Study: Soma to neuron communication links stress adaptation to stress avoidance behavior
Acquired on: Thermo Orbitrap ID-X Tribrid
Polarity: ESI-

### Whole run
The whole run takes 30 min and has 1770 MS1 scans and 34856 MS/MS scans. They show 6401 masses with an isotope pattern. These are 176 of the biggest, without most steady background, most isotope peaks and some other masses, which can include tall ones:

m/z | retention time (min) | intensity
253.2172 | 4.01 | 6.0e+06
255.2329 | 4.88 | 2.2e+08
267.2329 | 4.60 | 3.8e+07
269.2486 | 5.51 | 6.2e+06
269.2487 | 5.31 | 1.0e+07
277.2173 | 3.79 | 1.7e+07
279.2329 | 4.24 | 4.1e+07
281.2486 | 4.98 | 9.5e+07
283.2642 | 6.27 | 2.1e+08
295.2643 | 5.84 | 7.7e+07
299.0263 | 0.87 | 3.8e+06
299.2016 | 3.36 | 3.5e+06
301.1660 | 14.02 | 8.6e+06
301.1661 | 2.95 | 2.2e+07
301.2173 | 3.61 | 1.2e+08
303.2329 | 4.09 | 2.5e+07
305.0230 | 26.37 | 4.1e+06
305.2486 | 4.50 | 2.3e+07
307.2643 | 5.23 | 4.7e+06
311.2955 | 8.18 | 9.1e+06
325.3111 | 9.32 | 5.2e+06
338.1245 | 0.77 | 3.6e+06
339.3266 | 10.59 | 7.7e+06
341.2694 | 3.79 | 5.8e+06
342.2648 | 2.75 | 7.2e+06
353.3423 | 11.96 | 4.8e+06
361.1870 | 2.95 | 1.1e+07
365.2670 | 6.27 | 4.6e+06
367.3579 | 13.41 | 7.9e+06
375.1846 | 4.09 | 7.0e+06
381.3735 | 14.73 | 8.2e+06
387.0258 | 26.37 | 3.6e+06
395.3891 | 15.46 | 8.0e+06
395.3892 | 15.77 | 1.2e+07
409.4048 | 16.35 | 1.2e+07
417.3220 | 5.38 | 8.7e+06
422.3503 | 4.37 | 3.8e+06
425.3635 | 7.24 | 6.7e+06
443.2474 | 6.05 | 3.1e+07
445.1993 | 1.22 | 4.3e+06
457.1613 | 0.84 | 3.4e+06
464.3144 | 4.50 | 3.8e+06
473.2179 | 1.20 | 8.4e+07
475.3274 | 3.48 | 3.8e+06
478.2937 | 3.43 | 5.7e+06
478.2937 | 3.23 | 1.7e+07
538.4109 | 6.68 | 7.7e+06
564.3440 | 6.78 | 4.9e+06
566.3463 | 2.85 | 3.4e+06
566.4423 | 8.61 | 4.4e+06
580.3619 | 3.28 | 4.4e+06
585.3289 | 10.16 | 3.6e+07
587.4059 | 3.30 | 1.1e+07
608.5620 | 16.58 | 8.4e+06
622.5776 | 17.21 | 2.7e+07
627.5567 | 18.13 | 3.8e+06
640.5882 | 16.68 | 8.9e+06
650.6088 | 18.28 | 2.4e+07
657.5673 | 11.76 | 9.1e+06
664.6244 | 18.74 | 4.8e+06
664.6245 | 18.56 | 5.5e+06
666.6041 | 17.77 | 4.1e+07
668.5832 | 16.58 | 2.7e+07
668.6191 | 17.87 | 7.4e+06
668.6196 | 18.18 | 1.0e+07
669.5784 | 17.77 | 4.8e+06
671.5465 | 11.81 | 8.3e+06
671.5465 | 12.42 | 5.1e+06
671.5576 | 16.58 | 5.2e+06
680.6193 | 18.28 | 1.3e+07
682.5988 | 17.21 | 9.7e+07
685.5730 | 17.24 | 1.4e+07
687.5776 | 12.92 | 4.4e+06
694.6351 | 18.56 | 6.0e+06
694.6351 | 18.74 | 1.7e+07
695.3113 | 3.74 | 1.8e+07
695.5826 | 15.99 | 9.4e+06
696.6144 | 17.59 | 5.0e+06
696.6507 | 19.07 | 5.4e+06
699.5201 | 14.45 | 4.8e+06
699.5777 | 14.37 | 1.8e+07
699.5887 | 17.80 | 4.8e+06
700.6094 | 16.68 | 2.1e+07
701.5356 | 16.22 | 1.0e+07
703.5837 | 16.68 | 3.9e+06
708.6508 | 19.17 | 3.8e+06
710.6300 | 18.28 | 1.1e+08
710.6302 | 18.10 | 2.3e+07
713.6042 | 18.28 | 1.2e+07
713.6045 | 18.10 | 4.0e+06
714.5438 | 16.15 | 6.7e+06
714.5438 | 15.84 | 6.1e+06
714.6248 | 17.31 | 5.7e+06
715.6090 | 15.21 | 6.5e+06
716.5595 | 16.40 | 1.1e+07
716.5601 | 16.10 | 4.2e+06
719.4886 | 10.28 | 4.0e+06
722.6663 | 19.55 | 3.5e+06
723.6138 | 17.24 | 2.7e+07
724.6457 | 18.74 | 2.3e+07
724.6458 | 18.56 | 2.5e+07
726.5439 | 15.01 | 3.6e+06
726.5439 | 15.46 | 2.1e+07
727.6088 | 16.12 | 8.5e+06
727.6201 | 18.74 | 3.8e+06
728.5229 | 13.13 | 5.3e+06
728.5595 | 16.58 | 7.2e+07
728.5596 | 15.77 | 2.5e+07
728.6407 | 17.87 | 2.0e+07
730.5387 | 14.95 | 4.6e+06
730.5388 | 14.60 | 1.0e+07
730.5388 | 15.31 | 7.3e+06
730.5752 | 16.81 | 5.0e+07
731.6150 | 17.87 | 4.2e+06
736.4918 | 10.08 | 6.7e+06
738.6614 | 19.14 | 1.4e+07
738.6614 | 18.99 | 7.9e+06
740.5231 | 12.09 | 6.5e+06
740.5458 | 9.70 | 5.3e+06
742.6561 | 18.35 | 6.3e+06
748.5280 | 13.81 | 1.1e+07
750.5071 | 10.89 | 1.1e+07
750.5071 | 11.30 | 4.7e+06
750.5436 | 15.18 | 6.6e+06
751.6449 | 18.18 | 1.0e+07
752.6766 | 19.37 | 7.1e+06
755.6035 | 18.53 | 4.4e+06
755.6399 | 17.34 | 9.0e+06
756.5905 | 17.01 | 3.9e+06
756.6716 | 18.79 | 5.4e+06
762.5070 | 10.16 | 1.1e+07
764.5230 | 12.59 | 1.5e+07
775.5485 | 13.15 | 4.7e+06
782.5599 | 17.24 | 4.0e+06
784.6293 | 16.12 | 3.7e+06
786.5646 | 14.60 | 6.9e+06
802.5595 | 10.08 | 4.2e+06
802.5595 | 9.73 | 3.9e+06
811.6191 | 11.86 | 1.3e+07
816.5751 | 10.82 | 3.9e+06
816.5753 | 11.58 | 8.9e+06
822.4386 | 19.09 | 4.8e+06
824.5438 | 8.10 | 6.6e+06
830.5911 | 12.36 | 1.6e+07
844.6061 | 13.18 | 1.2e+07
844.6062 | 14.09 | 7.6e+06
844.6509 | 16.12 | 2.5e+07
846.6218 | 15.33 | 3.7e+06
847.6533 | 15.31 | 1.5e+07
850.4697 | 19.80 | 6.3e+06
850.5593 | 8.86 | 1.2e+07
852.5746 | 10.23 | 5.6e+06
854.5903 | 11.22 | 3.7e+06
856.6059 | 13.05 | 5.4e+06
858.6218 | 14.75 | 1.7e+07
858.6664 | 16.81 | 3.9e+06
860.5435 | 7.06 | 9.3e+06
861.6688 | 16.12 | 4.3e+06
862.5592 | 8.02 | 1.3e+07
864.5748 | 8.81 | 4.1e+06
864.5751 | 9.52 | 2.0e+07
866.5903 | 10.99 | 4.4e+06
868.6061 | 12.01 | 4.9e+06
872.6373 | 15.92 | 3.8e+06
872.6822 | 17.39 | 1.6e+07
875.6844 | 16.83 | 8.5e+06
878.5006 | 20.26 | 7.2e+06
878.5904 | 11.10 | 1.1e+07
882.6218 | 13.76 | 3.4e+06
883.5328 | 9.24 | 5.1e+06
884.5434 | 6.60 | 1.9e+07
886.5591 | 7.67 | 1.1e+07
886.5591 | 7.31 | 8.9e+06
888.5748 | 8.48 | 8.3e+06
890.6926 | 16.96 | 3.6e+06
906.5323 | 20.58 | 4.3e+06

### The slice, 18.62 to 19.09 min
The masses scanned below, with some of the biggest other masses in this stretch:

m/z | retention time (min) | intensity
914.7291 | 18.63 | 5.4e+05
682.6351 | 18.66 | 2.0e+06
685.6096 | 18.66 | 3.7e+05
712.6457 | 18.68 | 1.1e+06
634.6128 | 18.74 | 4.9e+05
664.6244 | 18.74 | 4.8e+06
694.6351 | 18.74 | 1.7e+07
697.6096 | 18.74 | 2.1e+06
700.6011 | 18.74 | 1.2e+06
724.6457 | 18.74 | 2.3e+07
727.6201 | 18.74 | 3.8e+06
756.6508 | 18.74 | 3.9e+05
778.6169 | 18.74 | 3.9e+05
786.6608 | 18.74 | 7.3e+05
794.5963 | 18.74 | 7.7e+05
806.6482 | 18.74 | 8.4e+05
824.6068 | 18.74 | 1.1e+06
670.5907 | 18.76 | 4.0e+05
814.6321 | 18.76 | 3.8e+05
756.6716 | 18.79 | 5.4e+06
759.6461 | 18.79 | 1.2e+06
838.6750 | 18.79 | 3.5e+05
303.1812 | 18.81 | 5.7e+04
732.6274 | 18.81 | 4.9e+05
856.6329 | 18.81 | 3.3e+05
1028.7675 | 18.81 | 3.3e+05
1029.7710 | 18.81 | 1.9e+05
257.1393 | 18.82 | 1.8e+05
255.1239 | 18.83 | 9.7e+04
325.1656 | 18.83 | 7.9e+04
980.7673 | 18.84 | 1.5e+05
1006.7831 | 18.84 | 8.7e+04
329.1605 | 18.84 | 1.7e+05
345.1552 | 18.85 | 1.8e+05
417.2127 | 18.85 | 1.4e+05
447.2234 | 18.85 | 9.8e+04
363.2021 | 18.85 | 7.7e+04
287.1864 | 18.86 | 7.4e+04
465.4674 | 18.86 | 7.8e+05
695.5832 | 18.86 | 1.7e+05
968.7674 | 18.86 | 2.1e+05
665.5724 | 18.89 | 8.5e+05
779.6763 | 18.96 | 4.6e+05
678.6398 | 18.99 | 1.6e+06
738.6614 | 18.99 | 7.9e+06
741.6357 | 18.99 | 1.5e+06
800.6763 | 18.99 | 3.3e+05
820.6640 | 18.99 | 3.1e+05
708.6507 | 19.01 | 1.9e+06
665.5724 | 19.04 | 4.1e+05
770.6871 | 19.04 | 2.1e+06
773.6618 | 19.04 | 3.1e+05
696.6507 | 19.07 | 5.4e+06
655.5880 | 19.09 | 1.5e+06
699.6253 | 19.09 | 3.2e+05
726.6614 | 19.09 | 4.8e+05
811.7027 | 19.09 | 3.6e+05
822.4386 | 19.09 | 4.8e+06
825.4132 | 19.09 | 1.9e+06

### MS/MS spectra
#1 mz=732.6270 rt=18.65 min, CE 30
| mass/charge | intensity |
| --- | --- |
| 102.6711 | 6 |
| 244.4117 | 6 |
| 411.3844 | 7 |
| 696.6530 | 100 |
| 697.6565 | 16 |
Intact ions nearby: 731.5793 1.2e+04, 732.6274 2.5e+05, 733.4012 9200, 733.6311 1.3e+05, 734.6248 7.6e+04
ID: Ion C43H87ClNO5-, likely [M+Cl]- of C43H87NO5; structure open. Class: Sphingolipids.
Peak assignments:
  696.6530 C43H86NO5- (loss of HCl)
  411.3844 C26H51O3-

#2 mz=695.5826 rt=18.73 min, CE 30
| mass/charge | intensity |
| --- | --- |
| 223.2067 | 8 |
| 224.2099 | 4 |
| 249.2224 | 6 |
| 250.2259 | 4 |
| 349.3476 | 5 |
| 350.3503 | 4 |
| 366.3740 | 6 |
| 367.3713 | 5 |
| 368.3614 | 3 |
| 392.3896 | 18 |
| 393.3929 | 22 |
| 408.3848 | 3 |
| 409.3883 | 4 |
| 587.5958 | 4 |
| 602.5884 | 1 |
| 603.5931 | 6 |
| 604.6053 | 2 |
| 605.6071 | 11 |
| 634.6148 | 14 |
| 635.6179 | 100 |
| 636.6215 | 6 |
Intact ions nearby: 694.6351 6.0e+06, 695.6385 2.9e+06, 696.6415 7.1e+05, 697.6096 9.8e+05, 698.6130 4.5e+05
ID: Ion formula probably C42H79O7-. Another ion of the same compound would help confirm this. Much of the strong signal is not assigned to this ion. The spectrum may be mixed.

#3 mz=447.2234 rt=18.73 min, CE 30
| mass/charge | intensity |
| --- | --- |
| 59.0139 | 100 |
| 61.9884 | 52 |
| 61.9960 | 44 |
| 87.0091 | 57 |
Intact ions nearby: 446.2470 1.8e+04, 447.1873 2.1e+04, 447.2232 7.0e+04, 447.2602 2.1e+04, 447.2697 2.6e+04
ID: Ion formula C21H35O10-; adduct and structure open.
Peak assignments:
  87.0091 C3H3O3-
  59.0139 C2H3O2-

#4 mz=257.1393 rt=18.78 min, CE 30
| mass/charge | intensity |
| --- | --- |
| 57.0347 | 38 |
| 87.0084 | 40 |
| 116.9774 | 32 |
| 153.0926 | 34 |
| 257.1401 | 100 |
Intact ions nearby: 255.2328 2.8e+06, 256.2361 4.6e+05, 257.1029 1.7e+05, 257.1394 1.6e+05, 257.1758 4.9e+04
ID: Ion formula C13H21O5-; adduct and structure open.
Peak assignments:
  257.1401 precursor
  153.0926 C9H13O2-
  87.0084 C3H3O3-
  57.0347 C3H5O-

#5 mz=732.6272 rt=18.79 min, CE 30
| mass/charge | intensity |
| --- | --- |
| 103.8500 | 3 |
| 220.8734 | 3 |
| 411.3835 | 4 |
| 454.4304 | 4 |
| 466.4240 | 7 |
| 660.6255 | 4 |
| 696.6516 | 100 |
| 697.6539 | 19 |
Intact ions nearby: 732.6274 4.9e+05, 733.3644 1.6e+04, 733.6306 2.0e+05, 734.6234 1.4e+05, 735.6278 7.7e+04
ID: Ion C43H87ClNO5-, likely [M+Cl]- of C43H87NO5; structure open. Class: Sphingolipids.
Peak assignments:
  696.6516 C43H86NO5- (loss of HCl)
  411.3835 C26H51O3-

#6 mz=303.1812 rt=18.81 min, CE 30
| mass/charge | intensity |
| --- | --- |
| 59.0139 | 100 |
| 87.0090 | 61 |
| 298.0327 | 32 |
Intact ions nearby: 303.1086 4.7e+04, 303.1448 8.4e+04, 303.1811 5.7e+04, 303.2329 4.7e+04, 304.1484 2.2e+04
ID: Ion formula C15H27O6-; adduct and structure open.
Peak assignments:
  87.0090 C3H3O3-
  59.0139 C2H3O2-

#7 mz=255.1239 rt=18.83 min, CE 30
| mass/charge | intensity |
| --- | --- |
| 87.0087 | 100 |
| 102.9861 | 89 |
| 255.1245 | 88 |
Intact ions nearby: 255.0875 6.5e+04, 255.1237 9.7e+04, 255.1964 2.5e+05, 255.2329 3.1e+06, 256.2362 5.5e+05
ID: Ion formula C13H19O5-; adduct and structure open. This scan alone may not settle the call. The spectrum may be mixed.
Peak assignments:
  255.1245 precursor
  87.0087 C3H3O3-

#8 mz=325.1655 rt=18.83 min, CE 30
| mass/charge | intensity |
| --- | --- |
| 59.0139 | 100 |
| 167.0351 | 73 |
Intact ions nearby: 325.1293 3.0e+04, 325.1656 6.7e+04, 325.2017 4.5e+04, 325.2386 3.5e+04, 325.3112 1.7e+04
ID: Ion formula C17H25O6-; adduct and structure open. Another ion of the same compound would help confirm this.
Peak assignments:
  167.0351 C8H7O4-
  59.0139 C2H3O2-

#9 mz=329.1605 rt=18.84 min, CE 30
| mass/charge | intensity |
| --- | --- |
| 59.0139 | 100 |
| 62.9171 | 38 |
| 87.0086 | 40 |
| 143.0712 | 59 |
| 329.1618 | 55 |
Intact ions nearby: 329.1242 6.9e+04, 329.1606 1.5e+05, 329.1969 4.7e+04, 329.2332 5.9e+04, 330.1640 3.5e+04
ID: Ion formula probably C16H25O7-. This scan alone may not settle the call. The spectrum may be mixed.
Peak assignments:
  329.1618 precursor
  143.0712 C7H11O3-
  87.0086 C3H3O3-
  59.0139 C2H3O2-

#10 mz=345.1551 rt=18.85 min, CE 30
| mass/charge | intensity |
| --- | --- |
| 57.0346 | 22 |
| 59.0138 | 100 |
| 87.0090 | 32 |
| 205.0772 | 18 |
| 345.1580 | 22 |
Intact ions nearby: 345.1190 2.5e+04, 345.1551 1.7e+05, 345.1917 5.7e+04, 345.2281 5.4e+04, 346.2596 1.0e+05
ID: Ion formula probably C16H25O8-.
Peak assignments:
  345.1580 precursor
  87.0090 C3H3O3-
  59.0138 C2H3O2-
  57.0346 C3H5O-

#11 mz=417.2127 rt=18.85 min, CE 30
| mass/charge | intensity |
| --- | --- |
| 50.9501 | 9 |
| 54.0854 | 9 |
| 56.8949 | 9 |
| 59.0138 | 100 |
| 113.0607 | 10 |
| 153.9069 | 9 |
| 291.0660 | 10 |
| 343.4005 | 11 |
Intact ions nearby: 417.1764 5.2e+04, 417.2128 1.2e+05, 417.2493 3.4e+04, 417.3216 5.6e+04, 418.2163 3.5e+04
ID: Ion formula probably C20H33O9-. This scan alone may not settle the call. The spectrum may be mixed.
Peak assignments:
  113.0607 C6H9O2-
  59.0138 C2H3O2-

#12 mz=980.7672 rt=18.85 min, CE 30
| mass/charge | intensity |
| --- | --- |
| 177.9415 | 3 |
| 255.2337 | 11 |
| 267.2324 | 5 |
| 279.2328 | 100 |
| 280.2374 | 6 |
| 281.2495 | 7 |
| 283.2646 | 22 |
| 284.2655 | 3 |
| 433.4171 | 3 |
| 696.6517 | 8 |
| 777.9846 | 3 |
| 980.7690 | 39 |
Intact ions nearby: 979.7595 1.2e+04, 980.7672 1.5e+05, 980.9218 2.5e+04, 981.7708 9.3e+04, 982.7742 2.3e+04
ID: Ion C57H107NO9P-, likely [M-H]- of C57H108NO9P; structure open. Class: Glycerophospholipids.
Candidates for C57H108NO9P [M-H]-, with the chance of each:
  CCCCCC=CCC=CCCCCCCCC(=O)OCC(COP(=O)(O)OCCNC(=O)CCCCCCCCCCCCCCC)OC(=O)CCCCCCCCCCCCCCCCC 15%
  none of these 85%
Peak assignments:
  980.7690 precursor
  696.6517 C43H86NO5-
  283.2646 C18H35O2-
  281.2495 C18H33O2-
  279.2328 C18H31O2-
  267.2324 C17H31O2-
  255.2337 C16H31O2-

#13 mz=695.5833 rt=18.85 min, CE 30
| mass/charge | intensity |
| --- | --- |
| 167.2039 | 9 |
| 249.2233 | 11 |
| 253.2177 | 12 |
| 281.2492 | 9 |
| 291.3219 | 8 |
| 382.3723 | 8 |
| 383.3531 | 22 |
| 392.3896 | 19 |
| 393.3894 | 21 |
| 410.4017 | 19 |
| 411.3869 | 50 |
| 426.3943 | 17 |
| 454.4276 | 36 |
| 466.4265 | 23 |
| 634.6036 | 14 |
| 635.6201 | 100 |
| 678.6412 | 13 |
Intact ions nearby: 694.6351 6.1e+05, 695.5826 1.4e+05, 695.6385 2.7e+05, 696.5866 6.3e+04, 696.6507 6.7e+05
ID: Likely inorganic or metal-containing ion. This scan alone may not settle the call. The spectrum may be mixed.

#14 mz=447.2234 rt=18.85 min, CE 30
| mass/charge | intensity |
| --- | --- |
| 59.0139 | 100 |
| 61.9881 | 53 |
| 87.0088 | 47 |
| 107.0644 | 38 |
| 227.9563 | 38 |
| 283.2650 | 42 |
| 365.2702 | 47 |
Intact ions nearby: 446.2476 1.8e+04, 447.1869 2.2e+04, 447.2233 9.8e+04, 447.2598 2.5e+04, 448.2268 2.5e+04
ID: Ion formula C21H35O10-; adduct and structure open. This scan alone may not settle the call.
Peak assignments:
  87.0088 C3H3O3-
  59.0139 C2H3O2-

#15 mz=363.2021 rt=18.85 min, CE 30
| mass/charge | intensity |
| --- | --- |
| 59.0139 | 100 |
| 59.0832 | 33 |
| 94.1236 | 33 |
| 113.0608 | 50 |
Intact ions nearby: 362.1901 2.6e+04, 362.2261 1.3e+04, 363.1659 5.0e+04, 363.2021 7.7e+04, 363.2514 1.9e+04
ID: Ion formula probably C17H31O8-. The spectrum may be mixed.
Peak assignments:
  113.0608 C6H9O2-
  59.0139 C2H3O2-

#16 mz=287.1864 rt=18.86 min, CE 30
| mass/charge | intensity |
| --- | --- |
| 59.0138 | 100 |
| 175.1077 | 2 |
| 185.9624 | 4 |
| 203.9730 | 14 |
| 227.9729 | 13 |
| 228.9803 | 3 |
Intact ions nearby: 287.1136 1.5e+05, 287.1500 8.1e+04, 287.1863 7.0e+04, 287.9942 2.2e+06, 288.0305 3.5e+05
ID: Ion formula probably C15H27O5-. Another ion of the same compound would help confirm this. The spectrum may be mixed.
Peak assignments:
  59.0138 C2H3O2-

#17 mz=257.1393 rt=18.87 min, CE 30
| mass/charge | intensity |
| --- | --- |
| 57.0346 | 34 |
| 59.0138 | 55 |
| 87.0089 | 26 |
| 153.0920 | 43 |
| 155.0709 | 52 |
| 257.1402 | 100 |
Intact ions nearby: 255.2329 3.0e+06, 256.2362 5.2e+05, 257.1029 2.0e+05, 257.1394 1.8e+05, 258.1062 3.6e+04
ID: Ion formula C13H21O5-; adduct and structure open.
Peak assignments:
  257.1402 precursor
  155.0709 C8H11O3-
  153.0920 C9H13O2-
  87.0089 C3H3O3-
  59.0138 C2H3O2-
  57.0346 C3H5O-

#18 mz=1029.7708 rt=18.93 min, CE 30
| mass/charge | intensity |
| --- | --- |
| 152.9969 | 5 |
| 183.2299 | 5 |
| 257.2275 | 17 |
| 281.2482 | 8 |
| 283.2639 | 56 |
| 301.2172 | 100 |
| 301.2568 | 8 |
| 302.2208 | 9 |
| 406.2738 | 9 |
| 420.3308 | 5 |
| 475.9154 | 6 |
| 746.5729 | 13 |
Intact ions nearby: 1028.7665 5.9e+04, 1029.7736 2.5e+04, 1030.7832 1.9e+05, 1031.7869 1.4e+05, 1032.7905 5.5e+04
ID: Ion formula probably C61H107NO9P-. The selected precursor is its M+1 isotope peak.

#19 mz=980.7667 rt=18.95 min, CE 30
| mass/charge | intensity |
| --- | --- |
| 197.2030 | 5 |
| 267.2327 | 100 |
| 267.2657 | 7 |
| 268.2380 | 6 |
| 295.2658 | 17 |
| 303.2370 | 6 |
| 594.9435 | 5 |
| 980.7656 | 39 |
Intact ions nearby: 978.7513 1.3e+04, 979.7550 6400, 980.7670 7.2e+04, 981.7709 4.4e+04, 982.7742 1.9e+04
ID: Ion formula probably C57H107NO9P-. This scan alone may not settle the call.
Peak assignments:
  980.7656 precursor
  267.2327 C17H31O2-

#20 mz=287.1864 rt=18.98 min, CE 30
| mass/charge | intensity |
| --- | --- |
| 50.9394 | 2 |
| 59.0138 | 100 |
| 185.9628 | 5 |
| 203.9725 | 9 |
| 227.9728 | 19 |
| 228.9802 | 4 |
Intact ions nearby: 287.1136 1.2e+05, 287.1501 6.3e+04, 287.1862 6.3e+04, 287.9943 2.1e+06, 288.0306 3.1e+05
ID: Ion formula probably C15H27O5-. Another ion of the same compound would help confirm this. The spectrum may be mixed.
Peak assignments:
  59.0138 C2H3O2-

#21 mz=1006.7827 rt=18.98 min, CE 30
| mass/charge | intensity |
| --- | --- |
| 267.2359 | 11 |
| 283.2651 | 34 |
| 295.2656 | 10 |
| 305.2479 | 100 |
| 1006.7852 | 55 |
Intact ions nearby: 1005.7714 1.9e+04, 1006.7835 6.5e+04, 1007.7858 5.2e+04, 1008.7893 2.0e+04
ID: Ion C59H109NO9P-, likely [M-H]- of C59H110NO9P; structure open. Class: Glycerophospholipids.
Candidates for C59H110NO9P [M-H]-, with the chance of each:
  CCC=CCC=CCC=CCCCCCCCCCC(=O)OC(COC(=O)CCCCCCCCCCCCCCCCC)COP(=O)(O)OCCNC(=O)CCCCCCCCCCCCCCC 17%
  none of these 83%
Peak assignments:
  1006.7852 precursor
  305.2479 C20H33O2-
  283.2651 C18H35O2-

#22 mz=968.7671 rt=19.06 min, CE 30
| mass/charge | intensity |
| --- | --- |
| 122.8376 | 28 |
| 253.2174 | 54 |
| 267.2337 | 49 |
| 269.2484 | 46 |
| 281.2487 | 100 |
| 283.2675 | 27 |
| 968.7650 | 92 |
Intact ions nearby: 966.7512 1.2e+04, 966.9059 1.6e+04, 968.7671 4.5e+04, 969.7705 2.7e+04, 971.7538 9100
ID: Ion formula probably C56H107NO9P-. Class: Glycerophospholipids.
Peak assignments:
  968.7650 precursor
  281.2487 C18H33O2-
  269.2484 C17H33O2-
  267.2337 C17H31O2-
  253.2174 C16H29O2-

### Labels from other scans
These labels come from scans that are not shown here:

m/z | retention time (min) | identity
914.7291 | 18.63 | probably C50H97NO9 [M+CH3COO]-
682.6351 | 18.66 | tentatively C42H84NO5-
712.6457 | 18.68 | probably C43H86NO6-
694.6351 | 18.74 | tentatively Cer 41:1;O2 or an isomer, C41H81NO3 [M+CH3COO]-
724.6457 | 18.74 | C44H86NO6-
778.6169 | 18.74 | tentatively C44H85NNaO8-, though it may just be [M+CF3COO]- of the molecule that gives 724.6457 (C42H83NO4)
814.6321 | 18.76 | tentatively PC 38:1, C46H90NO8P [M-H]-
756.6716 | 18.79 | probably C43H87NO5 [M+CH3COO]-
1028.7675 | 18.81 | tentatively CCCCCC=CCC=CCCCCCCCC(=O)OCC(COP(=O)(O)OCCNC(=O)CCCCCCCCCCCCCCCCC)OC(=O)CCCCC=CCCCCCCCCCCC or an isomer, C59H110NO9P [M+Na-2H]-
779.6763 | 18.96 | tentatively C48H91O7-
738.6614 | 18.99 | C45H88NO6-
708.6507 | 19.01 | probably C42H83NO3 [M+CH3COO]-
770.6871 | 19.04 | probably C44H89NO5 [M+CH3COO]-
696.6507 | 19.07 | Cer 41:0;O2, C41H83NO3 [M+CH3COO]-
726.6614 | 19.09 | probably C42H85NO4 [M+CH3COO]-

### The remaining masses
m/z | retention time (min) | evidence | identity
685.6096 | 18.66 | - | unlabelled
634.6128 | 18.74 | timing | probably [M-H]- of the molecule that gives 694.6351 (tentatively Cer 41:1;O2 or an isomer)
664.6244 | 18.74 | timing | probably [M-H]- of the molecule that gives 724.6457 (C42H83NO4)
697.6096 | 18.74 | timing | probably [M+NO3]- of the molecule that gives 694.6351 (tentatively Cer 41:1;O2 or an isomer)
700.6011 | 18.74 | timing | probably [M+Cl]- of the molecule that gives 724.6457 (C42H83NO4)
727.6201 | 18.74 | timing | probably [M+NO3]- of the molecule that gives 724.6457 (C42H83NO4)
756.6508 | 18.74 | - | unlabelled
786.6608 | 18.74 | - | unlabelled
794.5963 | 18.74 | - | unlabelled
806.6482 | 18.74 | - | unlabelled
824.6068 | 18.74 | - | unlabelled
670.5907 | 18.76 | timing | probably [M+Cl]- of the molecule that gives 694.6351 (tentatively Cer 41:1;O2 or an isomer)
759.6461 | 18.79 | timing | probably [M+NO3]- of the molecule that gives 732.6274 (C43H87NO5)
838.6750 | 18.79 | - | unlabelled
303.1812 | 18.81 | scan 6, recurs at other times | C15H27O6- (perhaps background, or a peak's tail)
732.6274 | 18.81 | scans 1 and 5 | probably C43H87NO5 [M+Cl]-
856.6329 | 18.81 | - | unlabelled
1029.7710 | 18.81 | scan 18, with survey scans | probably an isotope peak of 1028.7675
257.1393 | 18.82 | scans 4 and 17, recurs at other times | C13H21O5- (perhaps background, or a peak's tail)
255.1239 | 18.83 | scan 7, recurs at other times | probably C13H19O5- (the spectrum may be mixed) (perhaps background, or a peak's tail)
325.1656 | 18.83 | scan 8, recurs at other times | probably C17H25O6- (perhaps background, or a peak's tail)
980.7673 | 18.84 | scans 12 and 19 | probably C57H108NO9P [M-H]-
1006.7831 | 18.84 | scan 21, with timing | probably [M-H]- of the molecule that gives 1028.7675 (C59H110NO9P)
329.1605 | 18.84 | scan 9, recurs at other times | tentatively C16H25O7- (the spectrum may be mixed) (perhaps background, or a peak's tail)
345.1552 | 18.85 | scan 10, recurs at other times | tentatively C16H25O8- (perhaps background, or a peak's tail)
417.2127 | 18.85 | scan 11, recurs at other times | tentatively C20H33O9- (the spectrum may be mixed) (perhaps background, or a peak's tail)
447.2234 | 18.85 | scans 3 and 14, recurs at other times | C21H35O10- (perhaps background, or a peak's tail)
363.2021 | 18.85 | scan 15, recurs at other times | tentatively C17H31O8- (the spectrum may be mixed) (perhaps background, or a peak's tail)
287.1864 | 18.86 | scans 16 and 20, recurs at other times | tentatively C15H27O5- (the spectrum may be mixed) (perhaps background, or a peak's tail)
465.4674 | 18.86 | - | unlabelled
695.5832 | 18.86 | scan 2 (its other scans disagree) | tentatively C42H79O7- (the spectrum may be mixed)
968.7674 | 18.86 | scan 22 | tentatively C56H107NO9P-
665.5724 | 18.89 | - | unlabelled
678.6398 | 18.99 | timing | probably [M-H]- of the molecule that gives 738.6614 (C43H85NO4)
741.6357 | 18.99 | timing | probably [M+NO3]- of the molecule that gives 738.6614 (C43H85NO4)
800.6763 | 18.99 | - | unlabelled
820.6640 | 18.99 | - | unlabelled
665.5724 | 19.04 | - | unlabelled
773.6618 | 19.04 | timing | probably [M+NO3]- of the molecule that gives 770.6871 (C44H89NO5)
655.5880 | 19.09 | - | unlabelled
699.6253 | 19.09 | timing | probably [M+NO3]- of the molecule that gives 696.6507 (Cer 41:0;O2)
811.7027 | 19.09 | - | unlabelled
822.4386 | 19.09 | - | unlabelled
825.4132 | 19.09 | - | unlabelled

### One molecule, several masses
- At 18.74 min, 4 masses probably come from one molecule, tentatively Cer 41:1;O2 or an isomer (C41H81NO3): 694.6351 [M+CH3COO]-, 634.6128 [M-H]-, 670.5907 [M+Cl]- and 697.6096 [M+NO3]-.
- At 18.74 min, 4 masses probably come from one molecule, C42H83NO4: 724.6457 [M+CH3COO]-, 664.6244 [M-H]-, 700.6011 [M+Cl]- and 727.6201 [M+NO3]-.
- At 18.81 min, 2 masses probably come from one molecule, tentatively CCCCCC=CCC=CCCCCCCCC(=O)OCC(COP(=O)(O)OCCNC(=O)CCCCCCCCCCCCCCCCC)OC(=O)CCCCC=CCCCCCCCCCCC or an isomer (C59H110NO9P): 1028.7675 [M+Na-2H]- and 1006.7831 [M-H]-.
- At 18.81 min, 2 masses probably come from one molecule, C43H87NO5: 732.6274 [M+Cl]- and 759.6461 [M+NO3]-.
- At 18.99 min, 3 masses probably come from one molecule, C43H85NO4: 738.6614 [M+CH3COO]-, 678.6398 [M-H]- and 741.6357 [M+NO3]-.
- At 19.04 min, 2 masses probably come from one molecule, C44H89NO5: 770.6871 [M+CH3COO]- and 773.6618 [M+NO3]-.
- At 19.07 min, 2 masses probably come from one molecule, Cer 41:0;O2 (C41H83NO3): 696.6507 [M+CH3COO]- and 699.6253 [M+NO3]-.